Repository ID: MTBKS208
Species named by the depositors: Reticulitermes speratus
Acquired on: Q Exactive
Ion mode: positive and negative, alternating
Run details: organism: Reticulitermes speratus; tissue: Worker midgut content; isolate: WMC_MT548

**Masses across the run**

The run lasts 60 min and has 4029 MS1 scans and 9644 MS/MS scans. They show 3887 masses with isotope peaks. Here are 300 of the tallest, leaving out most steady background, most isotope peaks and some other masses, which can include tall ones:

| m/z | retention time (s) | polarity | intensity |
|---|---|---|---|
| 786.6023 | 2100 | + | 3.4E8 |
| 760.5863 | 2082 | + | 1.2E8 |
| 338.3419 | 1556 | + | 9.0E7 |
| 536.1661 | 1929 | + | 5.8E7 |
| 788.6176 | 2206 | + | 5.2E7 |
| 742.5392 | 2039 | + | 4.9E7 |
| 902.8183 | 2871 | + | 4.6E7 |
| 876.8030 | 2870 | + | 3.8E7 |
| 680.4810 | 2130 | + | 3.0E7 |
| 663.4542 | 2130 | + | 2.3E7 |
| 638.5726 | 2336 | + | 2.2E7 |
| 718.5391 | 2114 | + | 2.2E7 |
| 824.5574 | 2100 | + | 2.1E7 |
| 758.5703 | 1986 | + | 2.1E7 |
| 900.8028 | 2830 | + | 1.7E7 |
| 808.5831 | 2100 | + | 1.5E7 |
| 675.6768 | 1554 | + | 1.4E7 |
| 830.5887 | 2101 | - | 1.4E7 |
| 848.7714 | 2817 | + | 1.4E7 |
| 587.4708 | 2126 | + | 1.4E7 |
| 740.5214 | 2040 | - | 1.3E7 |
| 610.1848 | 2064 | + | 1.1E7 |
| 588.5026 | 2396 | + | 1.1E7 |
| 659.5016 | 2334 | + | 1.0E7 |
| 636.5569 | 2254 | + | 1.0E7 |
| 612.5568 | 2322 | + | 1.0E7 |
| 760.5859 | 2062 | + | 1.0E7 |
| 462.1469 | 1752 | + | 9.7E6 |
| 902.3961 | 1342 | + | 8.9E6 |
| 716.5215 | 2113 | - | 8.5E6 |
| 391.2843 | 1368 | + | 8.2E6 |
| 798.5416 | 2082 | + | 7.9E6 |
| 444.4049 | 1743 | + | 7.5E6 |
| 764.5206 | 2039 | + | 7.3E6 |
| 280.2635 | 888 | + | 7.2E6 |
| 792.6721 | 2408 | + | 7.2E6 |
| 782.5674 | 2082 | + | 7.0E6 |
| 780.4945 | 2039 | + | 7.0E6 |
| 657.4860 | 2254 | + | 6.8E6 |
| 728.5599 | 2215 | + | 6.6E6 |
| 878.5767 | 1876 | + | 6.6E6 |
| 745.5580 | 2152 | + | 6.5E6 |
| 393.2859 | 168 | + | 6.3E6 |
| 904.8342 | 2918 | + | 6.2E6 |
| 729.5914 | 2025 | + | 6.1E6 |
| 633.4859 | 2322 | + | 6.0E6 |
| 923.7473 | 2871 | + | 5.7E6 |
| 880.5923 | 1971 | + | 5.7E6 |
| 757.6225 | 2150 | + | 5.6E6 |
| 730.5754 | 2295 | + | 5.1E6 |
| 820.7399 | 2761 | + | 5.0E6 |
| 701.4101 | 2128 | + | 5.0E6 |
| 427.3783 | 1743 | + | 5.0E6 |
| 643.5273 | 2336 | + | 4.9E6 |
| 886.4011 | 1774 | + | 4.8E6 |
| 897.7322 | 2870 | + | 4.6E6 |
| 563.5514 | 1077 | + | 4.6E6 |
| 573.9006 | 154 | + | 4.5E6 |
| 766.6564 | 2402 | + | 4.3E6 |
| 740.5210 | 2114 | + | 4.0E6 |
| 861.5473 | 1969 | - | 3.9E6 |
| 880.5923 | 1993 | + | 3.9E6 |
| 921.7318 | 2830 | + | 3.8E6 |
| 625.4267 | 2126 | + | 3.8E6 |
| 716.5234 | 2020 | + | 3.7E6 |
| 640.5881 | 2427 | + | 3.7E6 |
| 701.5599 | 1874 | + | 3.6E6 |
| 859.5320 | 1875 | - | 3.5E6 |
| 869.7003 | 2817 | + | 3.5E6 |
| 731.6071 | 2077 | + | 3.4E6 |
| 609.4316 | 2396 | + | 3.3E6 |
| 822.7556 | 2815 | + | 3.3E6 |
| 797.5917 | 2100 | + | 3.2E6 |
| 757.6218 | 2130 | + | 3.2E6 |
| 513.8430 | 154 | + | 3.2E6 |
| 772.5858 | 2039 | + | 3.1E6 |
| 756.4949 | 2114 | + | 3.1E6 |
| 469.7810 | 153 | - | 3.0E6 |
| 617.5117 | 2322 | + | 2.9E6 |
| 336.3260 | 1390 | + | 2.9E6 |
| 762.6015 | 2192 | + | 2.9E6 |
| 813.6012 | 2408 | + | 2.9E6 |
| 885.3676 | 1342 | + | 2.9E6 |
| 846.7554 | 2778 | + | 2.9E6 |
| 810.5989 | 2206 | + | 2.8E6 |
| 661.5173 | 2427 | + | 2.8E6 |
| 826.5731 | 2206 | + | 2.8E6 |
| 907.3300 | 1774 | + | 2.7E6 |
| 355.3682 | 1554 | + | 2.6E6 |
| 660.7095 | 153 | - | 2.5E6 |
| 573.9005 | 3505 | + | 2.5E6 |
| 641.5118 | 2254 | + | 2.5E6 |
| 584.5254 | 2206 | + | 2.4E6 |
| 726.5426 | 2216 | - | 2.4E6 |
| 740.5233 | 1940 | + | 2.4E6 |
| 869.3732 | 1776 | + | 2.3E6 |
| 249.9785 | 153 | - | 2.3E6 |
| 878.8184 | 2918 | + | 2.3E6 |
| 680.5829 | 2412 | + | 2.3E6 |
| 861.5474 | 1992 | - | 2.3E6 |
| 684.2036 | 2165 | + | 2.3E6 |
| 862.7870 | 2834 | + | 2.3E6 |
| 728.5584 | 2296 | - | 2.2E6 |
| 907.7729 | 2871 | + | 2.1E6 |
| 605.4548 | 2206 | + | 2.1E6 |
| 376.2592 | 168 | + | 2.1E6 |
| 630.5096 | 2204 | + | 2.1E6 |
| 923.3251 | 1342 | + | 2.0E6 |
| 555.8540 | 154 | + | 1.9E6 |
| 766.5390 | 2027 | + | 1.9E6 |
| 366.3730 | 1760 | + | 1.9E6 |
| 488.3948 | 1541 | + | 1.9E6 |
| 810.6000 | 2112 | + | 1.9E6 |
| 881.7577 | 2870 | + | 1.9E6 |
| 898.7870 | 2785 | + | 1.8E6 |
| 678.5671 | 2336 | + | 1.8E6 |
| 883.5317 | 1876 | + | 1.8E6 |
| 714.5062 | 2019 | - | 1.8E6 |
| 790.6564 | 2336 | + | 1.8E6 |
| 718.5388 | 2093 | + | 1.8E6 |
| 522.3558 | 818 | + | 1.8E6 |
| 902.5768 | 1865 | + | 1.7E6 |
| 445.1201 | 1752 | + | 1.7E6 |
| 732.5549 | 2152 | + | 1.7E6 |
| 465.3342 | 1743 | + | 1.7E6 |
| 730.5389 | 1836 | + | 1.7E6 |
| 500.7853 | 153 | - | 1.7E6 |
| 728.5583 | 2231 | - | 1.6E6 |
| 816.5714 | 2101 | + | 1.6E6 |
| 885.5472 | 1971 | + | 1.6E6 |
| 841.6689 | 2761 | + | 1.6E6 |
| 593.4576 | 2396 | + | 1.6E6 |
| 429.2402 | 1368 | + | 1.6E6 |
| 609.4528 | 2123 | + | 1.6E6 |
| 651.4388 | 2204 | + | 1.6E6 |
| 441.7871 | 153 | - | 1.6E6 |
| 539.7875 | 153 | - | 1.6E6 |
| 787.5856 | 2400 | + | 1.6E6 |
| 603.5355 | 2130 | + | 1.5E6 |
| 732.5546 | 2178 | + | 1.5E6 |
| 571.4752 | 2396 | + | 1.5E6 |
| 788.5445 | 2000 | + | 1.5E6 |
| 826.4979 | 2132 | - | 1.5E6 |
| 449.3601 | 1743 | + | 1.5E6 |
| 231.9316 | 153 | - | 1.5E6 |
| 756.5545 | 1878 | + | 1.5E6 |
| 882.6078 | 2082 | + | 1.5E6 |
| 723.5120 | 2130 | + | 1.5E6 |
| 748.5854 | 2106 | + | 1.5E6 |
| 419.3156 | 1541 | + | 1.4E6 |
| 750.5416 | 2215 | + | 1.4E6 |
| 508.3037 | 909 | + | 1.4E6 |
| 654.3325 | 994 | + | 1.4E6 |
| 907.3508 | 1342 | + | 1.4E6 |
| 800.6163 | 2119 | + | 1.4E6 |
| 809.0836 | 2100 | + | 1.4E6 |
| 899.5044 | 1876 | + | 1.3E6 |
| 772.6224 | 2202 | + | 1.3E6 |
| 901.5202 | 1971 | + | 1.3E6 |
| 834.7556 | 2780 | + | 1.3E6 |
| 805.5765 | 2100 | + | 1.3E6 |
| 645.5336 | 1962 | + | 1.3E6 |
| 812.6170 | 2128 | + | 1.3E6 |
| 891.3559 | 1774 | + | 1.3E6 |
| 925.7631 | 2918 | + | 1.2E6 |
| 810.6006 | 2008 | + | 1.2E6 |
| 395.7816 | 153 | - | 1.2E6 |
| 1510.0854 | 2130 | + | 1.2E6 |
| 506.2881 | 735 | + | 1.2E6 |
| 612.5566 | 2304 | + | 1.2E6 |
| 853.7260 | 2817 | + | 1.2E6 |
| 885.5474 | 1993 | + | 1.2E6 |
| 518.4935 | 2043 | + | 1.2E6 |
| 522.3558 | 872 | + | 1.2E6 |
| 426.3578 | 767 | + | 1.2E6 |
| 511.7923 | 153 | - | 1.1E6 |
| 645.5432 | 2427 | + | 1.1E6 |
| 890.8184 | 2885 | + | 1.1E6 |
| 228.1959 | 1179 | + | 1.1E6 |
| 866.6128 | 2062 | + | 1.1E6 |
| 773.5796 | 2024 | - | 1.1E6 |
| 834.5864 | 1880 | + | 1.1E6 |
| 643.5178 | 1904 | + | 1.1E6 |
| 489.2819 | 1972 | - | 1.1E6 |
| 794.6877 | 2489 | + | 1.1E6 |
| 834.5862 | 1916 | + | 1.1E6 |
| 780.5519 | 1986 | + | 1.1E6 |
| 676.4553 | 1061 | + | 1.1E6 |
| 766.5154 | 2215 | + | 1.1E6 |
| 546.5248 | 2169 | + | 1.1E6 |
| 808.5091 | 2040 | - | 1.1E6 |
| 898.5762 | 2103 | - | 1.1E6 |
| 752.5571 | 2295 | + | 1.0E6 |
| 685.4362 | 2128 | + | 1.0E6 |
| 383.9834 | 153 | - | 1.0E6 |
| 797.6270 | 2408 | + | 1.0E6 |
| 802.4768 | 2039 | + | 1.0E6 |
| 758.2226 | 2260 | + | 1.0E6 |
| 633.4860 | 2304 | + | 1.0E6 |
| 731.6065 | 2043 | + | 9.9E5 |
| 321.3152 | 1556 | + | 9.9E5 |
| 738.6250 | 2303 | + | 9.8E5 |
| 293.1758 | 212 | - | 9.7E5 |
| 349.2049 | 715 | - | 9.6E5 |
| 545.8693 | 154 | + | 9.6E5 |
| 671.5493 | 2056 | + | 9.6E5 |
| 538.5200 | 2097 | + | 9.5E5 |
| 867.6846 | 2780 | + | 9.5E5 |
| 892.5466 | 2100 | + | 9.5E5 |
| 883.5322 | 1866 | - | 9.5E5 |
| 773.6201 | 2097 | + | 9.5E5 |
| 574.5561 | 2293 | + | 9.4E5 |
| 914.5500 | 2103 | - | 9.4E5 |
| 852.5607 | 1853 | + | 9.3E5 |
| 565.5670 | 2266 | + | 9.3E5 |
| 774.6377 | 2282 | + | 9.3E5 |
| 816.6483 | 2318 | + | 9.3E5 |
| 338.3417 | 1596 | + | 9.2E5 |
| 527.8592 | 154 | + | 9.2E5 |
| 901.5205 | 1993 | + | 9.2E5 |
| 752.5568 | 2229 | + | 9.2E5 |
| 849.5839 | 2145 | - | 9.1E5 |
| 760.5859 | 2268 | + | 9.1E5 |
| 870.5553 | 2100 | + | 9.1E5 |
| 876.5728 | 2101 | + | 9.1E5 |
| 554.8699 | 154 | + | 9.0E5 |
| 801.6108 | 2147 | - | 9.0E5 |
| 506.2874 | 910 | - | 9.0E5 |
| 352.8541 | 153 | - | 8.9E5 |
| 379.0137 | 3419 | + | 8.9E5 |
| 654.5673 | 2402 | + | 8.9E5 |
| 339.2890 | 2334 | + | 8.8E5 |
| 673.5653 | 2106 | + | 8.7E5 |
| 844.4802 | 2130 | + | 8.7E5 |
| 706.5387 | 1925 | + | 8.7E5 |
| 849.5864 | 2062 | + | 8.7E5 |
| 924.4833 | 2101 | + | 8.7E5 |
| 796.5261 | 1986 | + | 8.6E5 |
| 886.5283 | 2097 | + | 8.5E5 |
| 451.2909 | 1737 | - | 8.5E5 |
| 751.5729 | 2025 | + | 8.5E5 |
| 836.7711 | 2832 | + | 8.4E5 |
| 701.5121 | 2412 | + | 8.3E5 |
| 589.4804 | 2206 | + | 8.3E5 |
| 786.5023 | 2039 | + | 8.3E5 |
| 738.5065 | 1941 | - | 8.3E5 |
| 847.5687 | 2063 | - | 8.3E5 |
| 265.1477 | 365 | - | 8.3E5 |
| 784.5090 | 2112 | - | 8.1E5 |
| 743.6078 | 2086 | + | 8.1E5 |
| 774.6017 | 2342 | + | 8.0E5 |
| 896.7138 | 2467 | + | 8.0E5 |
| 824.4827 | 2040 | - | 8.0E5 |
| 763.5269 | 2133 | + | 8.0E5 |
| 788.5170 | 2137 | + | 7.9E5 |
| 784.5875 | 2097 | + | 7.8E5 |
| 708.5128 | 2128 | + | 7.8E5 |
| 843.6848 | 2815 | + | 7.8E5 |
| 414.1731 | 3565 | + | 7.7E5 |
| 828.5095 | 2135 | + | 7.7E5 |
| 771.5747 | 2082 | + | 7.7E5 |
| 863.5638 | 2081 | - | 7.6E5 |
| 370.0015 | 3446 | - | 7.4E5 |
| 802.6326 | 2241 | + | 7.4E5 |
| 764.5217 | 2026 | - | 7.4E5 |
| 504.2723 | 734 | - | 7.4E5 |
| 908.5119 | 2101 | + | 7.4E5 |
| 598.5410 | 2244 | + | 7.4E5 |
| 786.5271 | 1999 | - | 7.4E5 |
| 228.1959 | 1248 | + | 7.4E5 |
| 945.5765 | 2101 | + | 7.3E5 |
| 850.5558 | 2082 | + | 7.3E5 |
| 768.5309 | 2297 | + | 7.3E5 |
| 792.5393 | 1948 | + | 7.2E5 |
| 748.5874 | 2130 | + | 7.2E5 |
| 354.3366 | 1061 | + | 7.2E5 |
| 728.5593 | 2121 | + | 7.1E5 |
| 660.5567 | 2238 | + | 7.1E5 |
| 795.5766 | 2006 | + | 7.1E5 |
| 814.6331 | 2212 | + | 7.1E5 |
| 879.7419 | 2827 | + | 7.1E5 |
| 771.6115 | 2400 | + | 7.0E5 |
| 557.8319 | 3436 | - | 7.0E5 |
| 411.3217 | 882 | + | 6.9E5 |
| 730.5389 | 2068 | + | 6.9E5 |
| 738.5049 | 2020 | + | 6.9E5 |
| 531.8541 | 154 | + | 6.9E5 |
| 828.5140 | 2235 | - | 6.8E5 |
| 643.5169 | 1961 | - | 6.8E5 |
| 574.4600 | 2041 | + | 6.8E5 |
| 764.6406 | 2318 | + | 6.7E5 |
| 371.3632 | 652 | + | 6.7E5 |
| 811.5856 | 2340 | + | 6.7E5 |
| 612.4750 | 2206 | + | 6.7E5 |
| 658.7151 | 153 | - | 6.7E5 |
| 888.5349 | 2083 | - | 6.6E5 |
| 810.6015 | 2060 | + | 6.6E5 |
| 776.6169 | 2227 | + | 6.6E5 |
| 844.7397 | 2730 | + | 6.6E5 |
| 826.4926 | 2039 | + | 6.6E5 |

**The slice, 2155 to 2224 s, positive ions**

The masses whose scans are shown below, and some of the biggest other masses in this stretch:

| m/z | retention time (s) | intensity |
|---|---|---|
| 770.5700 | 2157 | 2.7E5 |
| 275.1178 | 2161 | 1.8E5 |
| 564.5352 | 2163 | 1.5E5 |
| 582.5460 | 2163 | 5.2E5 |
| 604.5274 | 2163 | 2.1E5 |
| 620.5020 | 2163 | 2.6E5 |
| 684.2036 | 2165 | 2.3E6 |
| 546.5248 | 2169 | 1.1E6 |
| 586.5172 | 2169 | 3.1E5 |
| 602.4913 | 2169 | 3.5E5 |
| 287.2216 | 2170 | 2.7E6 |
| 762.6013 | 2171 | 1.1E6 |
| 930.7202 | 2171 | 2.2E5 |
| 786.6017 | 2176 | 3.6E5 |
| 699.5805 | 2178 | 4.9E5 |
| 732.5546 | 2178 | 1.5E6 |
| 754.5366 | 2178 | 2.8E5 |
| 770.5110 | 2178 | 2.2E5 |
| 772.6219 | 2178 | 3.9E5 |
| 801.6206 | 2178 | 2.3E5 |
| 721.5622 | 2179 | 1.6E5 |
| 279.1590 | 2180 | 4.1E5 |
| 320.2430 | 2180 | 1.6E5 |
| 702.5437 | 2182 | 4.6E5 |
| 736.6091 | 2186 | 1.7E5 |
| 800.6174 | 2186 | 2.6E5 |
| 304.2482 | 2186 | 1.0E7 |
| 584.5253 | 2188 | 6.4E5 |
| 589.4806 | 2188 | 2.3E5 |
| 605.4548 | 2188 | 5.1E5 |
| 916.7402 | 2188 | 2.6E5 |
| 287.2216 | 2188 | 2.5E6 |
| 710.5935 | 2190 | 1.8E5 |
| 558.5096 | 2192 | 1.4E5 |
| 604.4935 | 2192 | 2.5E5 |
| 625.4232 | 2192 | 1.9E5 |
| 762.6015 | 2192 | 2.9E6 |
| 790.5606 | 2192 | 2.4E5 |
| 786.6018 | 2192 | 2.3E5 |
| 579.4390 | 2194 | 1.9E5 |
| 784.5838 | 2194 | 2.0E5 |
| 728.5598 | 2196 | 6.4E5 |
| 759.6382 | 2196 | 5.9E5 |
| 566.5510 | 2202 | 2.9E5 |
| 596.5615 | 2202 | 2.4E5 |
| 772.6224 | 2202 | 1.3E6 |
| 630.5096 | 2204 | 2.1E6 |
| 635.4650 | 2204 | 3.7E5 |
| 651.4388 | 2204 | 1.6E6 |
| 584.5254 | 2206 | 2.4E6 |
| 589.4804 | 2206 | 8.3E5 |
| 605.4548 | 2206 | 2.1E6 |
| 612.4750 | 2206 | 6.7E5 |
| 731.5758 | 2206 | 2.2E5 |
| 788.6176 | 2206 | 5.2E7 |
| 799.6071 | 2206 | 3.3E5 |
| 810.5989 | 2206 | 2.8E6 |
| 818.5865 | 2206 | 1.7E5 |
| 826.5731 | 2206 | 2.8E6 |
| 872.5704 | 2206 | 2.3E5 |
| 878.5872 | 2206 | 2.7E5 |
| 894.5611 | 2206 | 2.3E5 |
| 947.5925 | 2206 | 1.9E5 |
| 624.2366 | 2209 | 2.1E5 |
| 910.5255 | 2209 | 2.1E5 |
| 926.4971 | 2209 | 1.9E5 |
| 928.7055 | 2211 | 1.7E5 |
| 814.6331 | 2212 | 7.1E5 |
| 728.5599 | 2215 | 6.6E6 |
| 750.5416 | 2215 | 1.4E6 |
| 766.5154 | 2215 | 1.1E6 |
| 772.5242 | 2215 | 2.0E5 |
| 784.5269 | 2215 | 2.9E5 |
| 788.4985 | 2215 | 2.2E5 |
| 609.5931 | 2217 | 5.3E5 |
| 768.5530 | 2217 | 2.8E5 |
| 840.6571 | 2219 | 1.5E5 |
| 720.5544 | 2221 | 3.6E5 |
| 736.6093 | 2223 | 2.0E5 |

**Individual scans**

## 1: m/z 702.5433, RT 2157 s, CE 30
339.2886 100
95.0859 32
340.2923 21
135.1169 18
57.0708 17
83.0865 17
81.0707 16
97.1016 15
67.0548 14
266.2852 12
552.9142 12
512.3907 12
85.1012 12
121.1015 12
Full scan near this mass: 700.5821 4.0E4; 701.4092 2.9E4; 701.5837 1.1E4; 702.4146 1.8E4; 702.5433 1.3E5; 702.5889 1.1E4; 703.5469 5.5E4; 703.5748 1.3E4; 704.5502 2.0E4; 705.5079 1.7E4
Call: The ion is C39H77NO7P+.

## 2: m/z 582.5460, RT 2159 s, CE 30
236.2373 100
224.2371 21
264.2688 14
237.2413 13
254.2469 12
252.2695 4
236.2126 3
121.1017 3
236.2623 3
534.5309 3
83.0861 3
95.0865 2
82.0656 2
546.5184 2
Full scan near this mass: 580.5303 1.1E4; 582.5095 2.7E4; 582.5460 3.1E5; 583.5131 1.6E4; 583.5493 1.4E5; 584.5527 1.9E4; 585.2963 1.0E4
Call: Ion C36H72NO4+, likely [M+H]+ of C36H71NO4; structure open.
Assigned peaks:
  224.2371 C15H30N+
  236.2373 C16H30N+
  252.2695 C17H34N+
  264.2688 C18H34N+

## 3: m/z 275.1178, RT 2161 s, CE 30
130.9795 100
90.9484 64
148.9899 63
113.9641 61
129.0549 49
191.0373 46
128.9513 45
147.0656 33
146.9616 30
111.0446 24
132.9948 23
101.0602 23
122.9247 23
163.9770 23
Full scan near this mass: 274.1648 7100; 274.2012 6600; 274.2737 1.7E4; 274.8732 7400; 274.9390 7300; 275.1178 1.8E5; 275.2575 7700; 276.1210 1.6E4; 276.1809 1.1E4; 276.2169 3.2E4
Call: Reads as iron adduct ion (FeC11H25NO3+).

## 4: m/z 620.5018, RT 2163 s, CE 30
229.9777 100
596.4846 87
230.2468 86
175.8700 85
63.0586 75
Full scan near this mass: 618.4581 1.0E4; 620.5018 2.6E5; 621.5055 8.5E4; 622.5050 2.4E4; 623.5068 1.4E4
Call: Elutes with scan 2, and the two masses fit one molecule, C36H71NO4, as [M+H]+ there and [M+K]+ here. So this ion is probably C36H71KNO4+.

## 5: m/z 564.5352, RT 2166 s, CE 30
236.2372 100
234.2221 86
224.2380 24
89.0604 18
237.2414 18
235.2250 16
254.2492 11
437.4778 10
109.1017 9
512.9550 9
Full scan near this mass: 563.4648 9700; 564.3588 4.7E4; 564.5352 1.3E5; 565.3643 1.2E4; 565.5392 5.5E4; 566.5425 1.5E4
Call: Best ion formula, uncertain: C36H70NO3+. Another ion of the same compound would help confirm this.
Assigned peaks:
  109.1017 C8H13+
  224.2380 C15H30N+
  234.2221 C16H28N+
  236.2372 C16H30N+
  254.2492 C16H32NO+

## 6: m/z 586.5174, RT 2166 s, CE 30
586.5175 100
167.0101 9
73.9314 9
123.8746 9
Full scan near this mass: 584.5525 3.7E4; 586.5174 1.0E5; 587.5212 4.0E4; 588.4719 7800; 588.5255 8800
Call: The ion is C36H69NNaO3+. Another ion of the same compound would help confirm this.

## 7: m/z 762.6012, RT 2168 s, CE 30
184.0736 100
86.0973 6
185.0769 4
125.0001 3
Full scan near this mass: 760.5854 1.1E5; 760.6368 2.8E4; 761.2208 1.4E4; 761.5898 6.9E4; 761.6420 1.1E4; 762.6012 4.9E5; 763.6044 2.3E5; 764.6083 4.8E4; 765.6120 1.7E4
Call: Ion C42H85NO8P+, likely [M+H]+ of C42H84NO8P; structure open.
Assigned peaks:
  86.0973 C5H12N+
  184.0736 C5H15NO4P+

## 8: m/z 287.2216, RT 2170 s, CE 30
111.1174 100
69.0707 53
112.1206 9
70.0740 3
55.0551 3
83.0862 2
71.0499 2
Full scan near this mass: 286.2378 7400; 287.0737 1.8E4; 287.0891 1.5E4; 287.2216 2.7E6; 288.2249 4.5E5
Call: Level 2: 2,2,4-Trimethyl-1,3-pentadienol diisobutyrate | C16H30O4 | [M+H]+ | CC(C)C(=O)OCC(C)(C)C(OC(=O)C(C)C)C(C)C Stereochemistry is not determined.
Assigned peaks:
  55.0551 C4H7+
  69.0707 C5H9+
  71.0499 C4H7O+
  111.1174 C8H15+ (loss of C8H16O4)

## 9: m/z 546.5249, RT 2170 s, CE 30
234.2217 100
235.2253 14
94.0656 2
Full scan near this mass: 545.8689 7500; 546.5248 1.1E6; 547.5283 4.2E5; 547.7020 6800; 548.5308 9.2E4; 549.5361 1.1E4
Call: The ion is C36H68NO2+.
Assigned peaks:
  234.2217 C16H28N+

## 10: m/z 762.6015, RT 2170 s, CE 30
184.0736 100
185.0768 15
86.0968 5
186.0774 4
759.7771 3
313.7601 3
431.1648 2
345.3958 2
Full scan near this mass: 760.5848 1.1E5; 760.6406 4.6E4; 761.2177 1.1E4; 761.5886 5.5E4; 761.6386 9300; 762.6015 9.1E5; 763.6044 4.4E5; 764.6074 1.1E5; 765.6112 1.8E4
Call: PC 34:0, C42H84NO8P, [M+H]+; phosphatidylcholine by its class-specific fragments.
Assigned peaks:
  86.0968 C5H12N+
  184.0736 C5H15NO4P+

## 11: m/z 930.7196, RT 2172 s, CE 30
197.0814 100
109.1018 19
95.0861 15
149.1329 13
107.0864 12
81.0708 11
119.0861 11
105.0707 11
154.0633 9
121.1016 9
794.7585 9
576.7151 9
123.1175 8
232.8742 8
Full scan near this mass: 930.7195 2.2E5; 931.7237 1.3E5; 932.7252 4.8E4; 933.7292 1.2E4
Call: No annotation.

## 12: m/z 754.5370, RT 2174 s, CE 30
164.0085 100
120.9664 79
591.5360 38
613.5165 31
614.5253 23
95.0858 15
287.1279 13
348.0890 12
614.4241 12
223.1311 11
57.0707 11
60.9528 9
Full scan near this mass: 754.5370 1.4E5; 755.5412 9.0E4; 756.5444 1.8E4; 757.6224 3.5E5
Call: Ion C40H78NNaO8P+, likely [M+Na]+ of C40H78NO8P; structure open.
Assigned peaks:
  57.0707 C4H9+
  95.0858 C7H11+
  164.0085 C2H8NNaO4P+
  223.1311 C11H20NaO3+
  287.1279 C17H19O4+
  591.5360 C38H71O4+ (loss of C2H7NNaO4P)
  613.5165 C38H70NaO4+ (loss of C2H8NO4P)
  614.5253 C34H74NNaO4P+ (loss of C6H4O4)

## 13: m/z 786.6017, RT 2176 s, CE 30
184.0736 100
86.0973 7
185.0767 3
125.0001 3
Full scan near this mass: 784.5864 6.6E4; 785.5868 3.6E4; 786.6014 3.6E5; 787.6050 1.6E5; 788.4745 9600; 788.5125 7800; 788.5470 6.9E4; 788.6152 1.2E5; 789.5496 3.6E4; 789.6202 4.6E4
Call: Fragments are those of a phosphatidylcholine. Mass fits PC 36:2, C44H84NO8P, as [M+H]+. Sum composition; the individual chains are not resolved.
Assigned peaks:
  86.0973 C5H12N+
  184.0736 C5H15NO4P+

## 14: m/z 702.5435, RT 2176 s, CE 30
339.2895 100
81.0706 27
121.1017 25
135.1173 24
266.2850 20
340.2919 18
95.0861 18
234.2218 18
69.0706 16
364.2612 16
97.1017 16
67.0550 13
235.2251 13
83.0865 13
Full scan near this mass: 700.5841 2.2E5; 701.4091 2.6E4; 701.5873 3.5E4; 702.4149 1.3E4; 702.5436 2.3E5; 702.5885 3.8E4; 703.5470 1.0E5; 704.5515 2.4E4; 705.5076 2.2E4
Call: The ion is C39H77NO7P+.
Assigned peaks:
  67.0550 C5H7+
  69.0706 C5H9+
  81.0706 C6H9+
  83.0865 C6H11+
  95.0861 C7H11+
  97.1017 C7H13+
  121.1017 C9H13+
  135.1173 C10H15+
  234.2218 C16H28N+
  266.2850 C18H36N+
  339.2895 C21H39O3+
  364.2612 C18H39NO4P+

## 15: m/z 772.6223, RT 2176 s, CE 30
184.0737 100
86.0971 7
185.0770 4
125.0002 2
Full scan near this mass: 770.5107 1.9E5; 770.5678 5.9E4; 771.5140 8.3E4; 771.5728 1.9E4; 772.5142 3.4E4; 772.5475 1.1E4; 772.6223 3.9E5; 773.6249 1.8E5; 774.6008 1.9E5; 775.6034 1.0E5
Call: ether phosphatidylcholine; PC O-36:2; C44H86NO7P; [M+H]+. Sum composition; the individual chains are not resolved.
Assigned peaks:
  86.0971 C5H12N+
  184.0737 C5H15NO4P+

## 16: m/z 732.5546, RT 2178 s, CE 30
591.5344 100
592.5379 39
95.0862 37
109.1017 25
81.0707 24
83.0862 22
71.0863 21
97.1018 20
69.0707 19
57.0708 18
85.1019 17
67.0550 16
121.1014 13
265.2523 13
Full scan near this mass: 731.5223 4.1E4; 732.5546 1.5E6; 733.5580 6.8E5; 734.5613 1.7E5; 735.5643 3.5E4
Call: Comes out with scan 12, and together they fit one molecule, C40H78NO8P, as [M+Na]+ there and [M+H]+ here. Fragments are those of a phosphatidylethanolamine. Mass fits PE 35:1, C40H78NO8P, as [M+H]+. Sum composition; the individual chains are not resolved.
Assigned peaks:
  57.0708 C4H9+
  67.0550 C5H7+
  69.0707 C5H9+
  71.0863 C5H11+
  81.0707 C6H9+
  83.0862 C6H11+
  85.1019 C6H13+
  95.0862 C7H11+
  97.1018 C7H13+
  109.1017 C8H13+
  121.1014 C9H13+
  265.2523 C18H33O+

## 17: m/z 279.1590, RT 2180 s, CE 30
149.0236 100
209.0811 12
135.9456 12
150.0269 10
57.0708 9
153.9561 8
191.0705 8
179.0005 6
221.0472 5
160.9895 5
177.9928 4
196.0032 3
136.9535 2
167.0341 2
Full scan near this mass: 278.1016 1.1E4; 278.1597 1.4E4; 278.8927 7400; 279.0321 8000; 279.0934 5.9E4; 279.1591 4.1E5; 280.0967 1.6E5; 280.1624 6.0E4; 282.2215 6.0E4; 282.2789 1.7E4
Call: Ion C16H23O4+, likely [M+H]+ of C16H22O4; structure open.
Assigned peaks:
  57.0708 C4H9+
  149.0236 C8H5O3+ (loss of C8H18O)
  191.0705 C11H11O3+ (loss of C5H12O)
  209.0811 C11H13O4+ (loss of C5H10)

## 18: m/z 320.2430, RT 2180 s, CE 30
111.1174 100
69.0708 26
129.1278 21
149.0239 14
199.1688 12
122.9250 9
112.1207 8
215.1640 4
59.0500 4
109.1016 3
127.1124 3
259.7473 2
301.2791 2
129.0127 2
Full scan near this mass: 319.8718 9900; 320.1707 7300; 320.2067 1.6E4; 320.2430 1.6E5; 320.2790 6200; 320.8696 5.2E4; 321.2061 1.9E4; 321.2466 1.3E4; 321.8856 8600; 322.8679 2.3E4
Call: Ion C16H34NO5+, likely [M+NH4]+ of C16H30O5; structure open.
Assigned peaks:
  69.0708 C5H9+
  111.1174 C8H15+
  129.1278 C8H17O+ (loss of C8H17NO4)
  199.1688 C12H23O2+ (loss of C4H11NO3)

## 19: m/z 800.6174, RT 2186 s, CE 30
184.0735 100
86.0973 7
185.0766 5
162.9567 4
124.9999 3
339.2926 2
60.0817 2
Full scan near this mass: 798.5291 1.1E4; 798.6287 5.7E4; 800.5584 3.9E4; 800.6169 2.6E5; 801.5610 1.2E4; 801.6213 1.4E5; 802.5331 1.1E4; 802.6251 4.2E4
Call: The ion is C45H87NO8P+. Class: Glycerophospholipids.
Assigned peaks:
  86.0973 C5H12N+
  184.0735 C5H15NO4P+

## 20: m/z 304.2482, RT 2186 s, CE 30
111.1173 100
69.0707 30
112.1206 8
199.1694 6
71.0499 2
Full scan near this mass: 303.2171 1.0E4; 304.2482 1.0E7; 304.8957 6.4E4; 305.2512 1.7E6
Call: [M+NH4]+ of C16H30O4, probably 2,2,4-Trimethyl-1,3-pentadienol diisobutyrate, CC(C)C(=O)OCC(C)(C)C(OC(=O)C(C)C)C(C)C.
Assigned peaks:
  69.0707 C5H9+
  111.1173 C8H15+ (loss of C8H19NO4)
  199.1694 C12H23O2+ (loss of C4H11NO2)
Candidates for C16H30O4 [M+NH4]+, with the chance of each:
  2,2,4-Trimethyl-1,3-pentadienol diisobutyrate, CC(C)C(=O)OCC(C)(C)C(OC(=O)C(C)C)C(C)C (87%)
  (3-butanoyloxy-2,2,4-trimethylpentyl) butanoate, CCCC(=O)OCC(C)(C)C(OC(=O)CCC)C(C)C (4%)
  other (9%)

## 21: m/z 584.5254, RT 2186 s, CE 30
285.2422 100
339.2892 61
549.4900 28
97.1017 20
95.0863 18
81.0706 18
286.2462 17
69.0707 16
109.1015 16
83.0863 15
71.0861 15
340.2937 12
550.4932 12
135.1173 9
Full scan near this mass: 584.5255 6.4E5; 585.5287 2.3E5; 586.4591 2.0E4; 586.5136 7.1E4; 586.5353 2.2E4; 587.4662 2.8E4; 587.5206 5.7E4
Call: Lipid: DG 14:0_18:1 (C35H66O5, [M+NH4]+).
Assigned peaks:
  69.0707 C5H9+
  71.0861 C5H11+
  81.0706 C6H9+
  83.0863 C6H11+
  95.0863 C7H11+
  97.1017 C7H13+
  109.1015 C8H13+
  135.1173 C10H15+
  285.2422 C17H33O3+
  549.4900 C35H65O4+ (loss of H2O + NH3)

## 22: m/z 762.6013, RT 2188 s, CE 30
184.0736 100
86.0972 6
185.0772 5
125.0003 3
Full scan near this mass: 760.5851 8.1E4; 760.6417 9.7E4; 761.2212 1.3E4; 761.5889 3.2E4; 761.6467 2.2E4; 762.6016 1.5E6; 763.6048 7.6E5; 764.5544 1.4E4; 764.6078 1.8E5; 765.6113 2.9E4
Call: Level 3: PC 34:0 | C42H84NO8P | [M+H]+.
Assigned peaks:
  86.0972 C5H12N+
  184.0736 C5H15NO4P+

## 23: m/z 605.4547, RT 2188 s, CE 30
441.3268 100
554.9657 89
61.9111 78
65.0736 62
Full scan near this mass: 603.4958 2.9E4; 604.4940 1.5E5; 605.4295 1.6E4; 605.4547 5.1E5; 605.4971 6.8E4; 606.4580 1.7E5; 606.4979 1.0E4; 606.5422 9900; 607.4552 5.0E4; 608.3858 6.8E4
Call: Comes out with scan 21, and together they fit one molecule, C35H66O5, as [M+NH4]+ there and [M+K]+ here. So this ion is probably C35H66KO5+.

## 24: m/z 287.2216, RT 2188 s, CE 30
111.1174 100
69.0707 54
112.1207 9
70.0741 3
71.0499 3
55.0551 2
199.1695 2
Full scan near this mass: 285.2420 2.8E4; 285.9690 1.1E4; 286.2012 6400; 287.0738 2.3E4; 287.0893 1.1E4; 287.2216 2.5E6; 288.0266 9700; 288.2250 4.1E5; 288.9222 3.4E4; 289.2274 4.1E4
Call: [M+H]+, C16H30O4, CC(C)C(=O)OCC(C)(C)C(OC(=O)C(C)C)C(C)C, 2,2,4-Trimethyl-1,3-pentadienol diisobutyrate [level 2] Isomers are not excluded.
Assigned peaks:
  55.0551 C4H7+
  69.0707 C5H9+
  71.0499 C4H7O+
  111.1174 C8H15+ (loss of C8H16O4)

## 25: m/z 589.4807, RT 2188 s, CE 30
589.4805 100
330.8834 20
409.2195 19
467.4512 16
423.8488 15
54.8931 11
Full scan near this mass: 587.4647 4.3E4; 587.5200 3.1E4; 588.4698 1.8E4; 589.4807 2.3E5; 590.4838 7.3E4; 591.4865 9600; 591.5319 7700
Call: Elutes with scan 21, and the two masses fit one molecule, C35H66O5, as [M+NH4]+ there and [M+Na]+ here. That would make the ion C35H66NaO5+.

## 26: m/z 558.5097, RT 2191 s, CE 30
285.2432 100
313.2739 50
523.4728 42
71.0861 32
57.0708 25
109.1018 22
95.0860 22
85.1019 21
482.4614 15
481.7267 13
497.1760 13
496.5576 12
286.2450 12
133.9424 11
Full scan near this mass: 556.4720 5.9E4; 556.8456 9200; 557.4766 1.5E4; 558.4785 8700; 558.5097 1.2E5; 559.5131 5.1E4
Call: DG 14:0_16:0, C33H64O5, [M+NH4]+; diacylglycerol by its class-specific fragments.
Assigned peaks:
  57.0708 C4H9+
  71.0861 C5H11+
  85.1019 C6H13+
  95.0860 C7H11+
  109.1018 C8H13+
  285.2432 C17H33O3+
  313.2739 C19H37O3+
  523.4728 C33H63O4+ (loss of H2O + NH3)

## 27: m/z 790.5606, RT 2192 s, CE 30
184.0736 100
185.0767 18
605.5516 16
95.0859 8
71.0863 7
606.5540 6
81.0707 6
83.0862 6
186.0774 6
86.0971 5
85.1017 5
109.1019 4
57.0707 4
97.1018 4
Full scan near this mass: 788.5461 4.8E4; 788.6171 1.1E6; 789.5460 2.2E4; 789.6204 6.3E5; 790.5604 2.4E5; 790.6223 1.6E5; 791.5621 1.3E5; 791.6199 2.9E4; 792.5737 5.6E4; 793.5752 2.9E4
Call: Ion C42H81NO10P+, likely [M+H]+ of C42H80NO10P; structure open.
Assigned peaks:
  71.0863 C5H11+
  81.0707 C6H9+
  83.0862 C6H11+
  85.1017 C6H13+
  86.0971 C5H12N+
  95.0859 C7H11+
  184.0736 C5H15NO4P+
  605.5516 C39H73O4+ (loss of C3H8NO6P)

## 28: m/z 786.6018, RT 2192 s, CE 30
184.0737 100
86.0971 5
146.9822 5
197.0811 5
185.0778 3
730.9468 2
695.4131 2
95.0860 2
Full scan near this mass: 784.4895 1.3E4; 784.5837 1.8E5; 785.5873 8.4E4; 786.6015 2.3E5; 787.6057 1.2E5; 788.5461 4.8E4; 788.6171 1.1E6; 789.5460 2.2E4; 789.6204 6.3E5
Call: The ion is C44H85NO8P+.
Assigned peaks:
  86.0971 C5H12N+
  184.0737 C5H15NO4P+
  197.0811 C10H13O4+

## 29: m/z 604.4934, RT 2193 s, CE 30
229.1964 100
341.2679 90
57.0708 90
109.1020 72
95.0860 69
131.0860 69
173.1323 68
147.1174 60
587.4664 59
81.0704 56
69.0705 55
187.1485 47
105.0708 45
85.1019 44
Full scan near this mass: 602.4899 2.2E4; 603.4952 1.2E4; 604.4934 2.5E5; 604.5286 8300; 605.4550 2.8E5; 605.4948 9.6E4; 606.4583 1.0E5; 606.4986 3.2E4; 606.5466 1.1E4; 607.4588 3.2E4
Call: Best ion formula, uncertain: C37H66NO5+.
Assigned peaks:
  57.0708 C4H9+
  69.0705 C5H9+
  81.0704 C6H9+
  85.1019 C6H13+
  95.0860 C7H11+
  105.0708 C8H9+
  109.1020 C8H13+
  131.0860 C10H11+
  147.1174 C11H15+
  173.1323 C13H17+
  187.1485 C14H19+
  229.1964 C17H25+

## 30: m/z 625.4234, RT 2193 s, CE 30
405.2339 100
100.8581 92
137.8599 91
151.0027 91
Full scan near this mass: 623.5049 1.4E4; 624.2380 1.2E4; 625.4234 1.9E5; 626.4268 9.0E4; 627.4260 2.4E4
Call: Best ion formula, uncertain: C37H62KO5+. Another ion of the same compound would help confirm this. Some main peaks are unassigned, so the spectrum may be mixed.

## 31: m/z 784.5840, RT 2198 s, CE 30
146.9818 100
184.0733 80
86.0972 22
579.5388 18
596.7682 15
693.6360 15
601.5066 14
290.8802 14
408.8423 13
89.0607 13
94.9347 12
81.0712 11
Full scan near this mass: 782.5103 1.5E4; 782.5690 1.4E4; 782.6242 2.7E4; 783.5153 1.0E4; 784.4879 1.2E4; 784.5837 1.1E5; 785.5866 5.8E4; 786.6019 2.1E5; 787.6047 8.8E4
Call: Comes out with scan 22, and together they fit one molecule, C42H84NO8P, as [M+H]+ there and [M+Na]+ here. Likely the lipid PC 34:0 (C42H84NO8P, [M+Na]+). Another ion of the same compound would help confirm this.
Assigned peaks:
  86.0972 C5H12N+
  146.9818 C2H5NaO4P+
  579.5388 C40H69NO+•

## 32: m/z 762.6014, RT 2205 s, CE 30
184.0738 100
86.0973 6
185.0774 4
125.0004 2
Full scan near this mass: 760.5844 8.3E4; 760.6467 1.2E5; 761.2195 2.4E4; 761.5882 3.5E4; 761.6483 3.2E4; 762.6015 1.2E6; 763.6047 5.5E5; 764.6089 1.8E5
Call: phosphatidylcholine; PC 34:0; C42H84NO8P; [M+H]+.
Assigned peaks:
  86.0973 C5H12N+
  184.0738 C5H15NO4P+

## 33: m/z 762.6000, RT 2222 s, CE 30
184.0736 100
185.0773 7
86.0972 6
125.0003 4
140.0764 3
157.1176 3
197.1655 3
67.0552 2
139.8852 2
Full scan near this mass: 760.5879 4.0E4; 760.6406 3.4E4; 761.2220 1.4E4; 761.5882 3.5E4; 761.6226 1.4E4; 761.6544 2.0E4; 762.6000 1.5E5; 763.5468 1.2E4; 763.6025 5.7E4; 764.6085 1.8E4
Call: Level 3: PC 34:0 | C42H84NO8P | [M+H]+. Only the total of carbons and double bonds is known.
Assigned peaks:
  86.0972 C5H12N+
  125.0003 C2H6O4P+
  184.0736 C5H15NO4P+

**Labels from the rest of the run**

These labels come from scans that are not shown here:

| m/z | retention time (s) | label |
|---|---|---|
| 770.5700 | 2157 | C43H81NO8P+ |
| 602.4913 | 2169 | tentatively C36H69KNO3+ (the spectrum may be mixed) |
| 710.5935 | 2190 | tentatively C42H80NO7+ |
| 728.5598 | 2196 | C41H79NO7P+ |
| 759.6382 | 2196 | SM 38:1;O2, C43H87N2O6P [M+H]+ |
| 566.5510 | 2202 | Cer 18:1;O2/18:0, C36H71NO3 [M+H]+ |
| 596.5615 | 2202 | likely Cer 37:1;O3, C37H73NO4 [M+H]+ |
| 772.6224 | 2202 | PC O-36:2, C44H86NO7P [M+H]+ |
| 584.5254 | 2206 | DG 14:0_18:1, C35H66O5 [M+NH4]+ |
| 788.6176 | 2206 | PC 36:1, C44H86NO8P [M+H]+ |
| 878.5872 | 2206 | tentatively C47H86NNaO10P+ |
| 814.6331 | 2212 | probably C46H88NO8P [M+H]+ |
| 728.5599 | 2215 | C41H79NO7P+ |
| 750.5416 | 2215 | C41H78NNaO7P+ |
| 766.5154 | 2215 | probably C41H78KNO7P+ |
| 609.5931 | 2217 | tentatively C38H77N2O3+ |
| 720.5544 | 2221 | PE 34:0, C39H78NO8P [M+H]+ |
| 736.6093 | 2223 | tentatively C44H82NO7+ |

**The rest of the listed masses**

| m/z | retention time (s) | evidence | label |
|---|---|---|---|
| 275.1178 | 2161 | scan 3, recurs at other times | probably an iron adduct ion (perhaps background, or a peak's tail) |
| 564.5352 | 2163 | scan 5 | tentatively C36H70NO3+ |
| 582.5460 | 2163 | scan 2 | probably C36H71NO4 [M+H]+ |
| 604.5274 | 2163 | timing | probably [M+Na]+ of the molecule that gives 582.5460 (C36H71NO4) |
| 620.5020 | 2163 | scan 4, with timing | probably [M+K]+ of the molecule that gives 582.5460 (C36H71NO4) |
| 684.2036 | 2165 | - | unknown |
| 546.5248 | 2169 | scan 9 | C36H68NO2+ |
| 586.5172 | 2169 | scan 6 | probably C36H69NNaO3+ |
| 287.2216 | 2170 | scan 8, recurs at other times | putatively 2,2,4-Trimethyl-1,3-pentadienol diisobutyrate, C16H30O4 [M+H]+, usually a lab contaminant (perhaps background, or a peak's tail) |
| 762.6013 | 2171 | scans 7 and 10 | PC 34:0, C42H84NO8P [M+H]+ |
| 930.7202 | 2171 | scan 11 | unknown |
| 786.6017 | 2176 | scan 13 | PC 36:2, C44H84NO8P [M+H]+ |
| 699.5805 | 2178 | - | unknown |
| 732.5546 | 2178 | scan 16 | PE 35:1, C40H78NO8P [M+H]+ |
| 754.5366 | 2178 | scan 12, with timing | probably [M+Na]+ of the molecule that gives 732.5546 (PE 35:1) |
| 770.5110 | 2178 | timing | probably [M+K]+ of the molecule that gives 732.5546 (PE 35:1) |
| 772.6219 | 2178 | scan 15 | PC O-36:2, C44H86NO7P [M+H]+ |
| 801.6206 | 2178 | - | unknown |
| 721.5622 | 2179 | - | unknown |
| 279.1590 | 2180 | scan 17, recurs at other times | probably C16H22O4 [M+H]+ (perhaps background, or a peak's tail) |
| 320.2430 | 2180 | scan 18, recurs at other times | probably C16H30O5 [M+NH4]+ (perhaps background, or a peak's tail) |
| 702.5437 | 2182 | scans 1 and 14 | probably C39H77NO7P+ |
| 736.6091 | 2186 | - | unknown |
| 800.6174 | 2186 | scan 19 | C45H87NO8P+ |
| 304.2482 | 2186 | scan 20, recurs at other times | likely 2,2,4-Trimethyl-1,3-pentadienol diisobutyrate, C16H30O4 [M+NH4]+, usually a lab contaminant (perhaps background, or a peak's tail) |
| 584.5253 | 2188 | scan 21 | DG 14:0_18:1, C35H66O5 [M+NH4]+ |
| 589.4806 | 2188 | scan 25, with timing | probably [M+Na]+ of the molecule that gives 584.5253 (DG 14:0_18:1) |
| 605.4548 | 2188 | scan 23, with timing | probably [M+K]+ of the molecule that gives 584.5253 (DG 14:0_18:1) |
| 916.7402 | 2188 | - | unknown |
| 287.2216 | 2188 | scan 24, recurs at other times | putatively 2,2,4-Trimethyl-1,3-pentadienol diisobutyrate, C16H30O4 [M+H]+, usually a lab contaminant (perhaps background, or a peak's tail) |
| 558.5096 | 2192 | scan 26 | DG 14:0_16:0, C33H64O5 [M+NH4]+ |
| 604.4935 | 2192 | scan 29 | tentatively C37H66NO5+ |
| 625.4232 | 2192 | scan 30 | tentatively C37H62KO5+ (the spectrum may be mixed) |
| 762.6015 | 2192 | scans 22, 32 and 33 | PC 34:0, C42H84NO8P [M+H]+ |
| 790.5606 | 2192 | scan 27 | probably C42H80NO10P [M+H]+ |
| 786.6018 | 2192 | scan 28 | C44H85NO8P+ |
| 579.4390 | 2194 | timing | probably [M+K]+ of the molecule that gives 558.5096 (DG 14:0_16:0) |
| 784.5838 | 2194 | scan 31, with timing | probably [M+Na]+ of the molecule that gives 762.6015 (PC 34:0) |
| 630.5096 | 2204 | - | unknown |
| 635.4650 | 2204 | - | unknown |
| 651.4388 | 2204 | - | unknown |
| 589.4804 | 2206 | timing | probably [M+Na]+ of the molecule that gives 584.5254 (DG 14:0_18:1) |
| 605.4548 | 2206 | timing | probably [M+K]+ of the molecule that gives 584.5254 (DG 14:0_18:1) |
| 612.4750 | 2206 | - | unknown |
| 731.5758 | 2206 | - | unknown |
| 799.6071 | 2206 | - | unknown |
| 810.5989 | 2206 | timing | probably [M+Na]+ of the molecule that gives 788.6176 (PC 36:1) |
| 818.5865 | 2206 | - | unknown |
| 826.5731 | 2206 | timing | probably [M+K]+ of the molecule that gives 788.6176 (PC 36:1) |
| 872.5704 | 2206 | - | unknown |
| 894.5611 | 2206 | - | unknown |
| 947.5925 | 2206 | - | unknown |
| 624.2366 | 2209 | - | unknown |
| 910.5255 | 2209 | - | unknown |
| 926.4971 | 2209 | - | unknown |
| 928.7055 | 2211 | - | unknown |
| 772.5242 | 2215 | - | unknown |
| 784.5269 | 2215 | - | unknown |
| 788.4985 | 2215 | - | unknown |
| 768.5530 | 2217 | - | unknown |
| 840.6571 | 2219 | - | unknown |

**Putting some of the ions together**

- At 2163 s, 3 masses probably come from one molecule, C36H71NO4: 582.5460 [M+H]+, 604.5274 [M+Na]+ and 620.5020 [M+K]+.
- At 2178 s, 3 masses probably come from one molecule, PE 35:1 (C40H78NO8P): 732.5546 [M+H]+, 754.5366 [M+Na]+ and 770.5110 [M+K]+.
- At 2188 s, 3 masses probably come from one molecule, DG 14:0_18:1 (C35H66O5): 584.5253 [M+NH4]+, 589.4806 [M+Na]+ and 605.4548 [M+K]+.
- At 2192 s, 2 masses probably come from one molecule, PC 34:0 (C42H84NO8P): 762.6015 [M+H]+ and 784.5838 [M+Na]+.
- At 2192 s, 2 masses probably come from one molecule, DG 14:0_16:0 (C33H64O5): 558.5096 [M+NH4]+ and 579.4390 [M+K]+.
- At 2206 s, 3 masses probably come from one molecule, PC 36:1 (C44H86NO8P): 788.6176 [M+H]+, 810.5989 [M+Na]+ and 826.5731 [M+K]+.
- At 2206 s, 3 masses probably come from one molecule, DG 14:0_18:1 (C35H66O5): 584.5254 [M+NH4]+, 589.4804 [M+Na]+ and 605.4548 [M+K]+.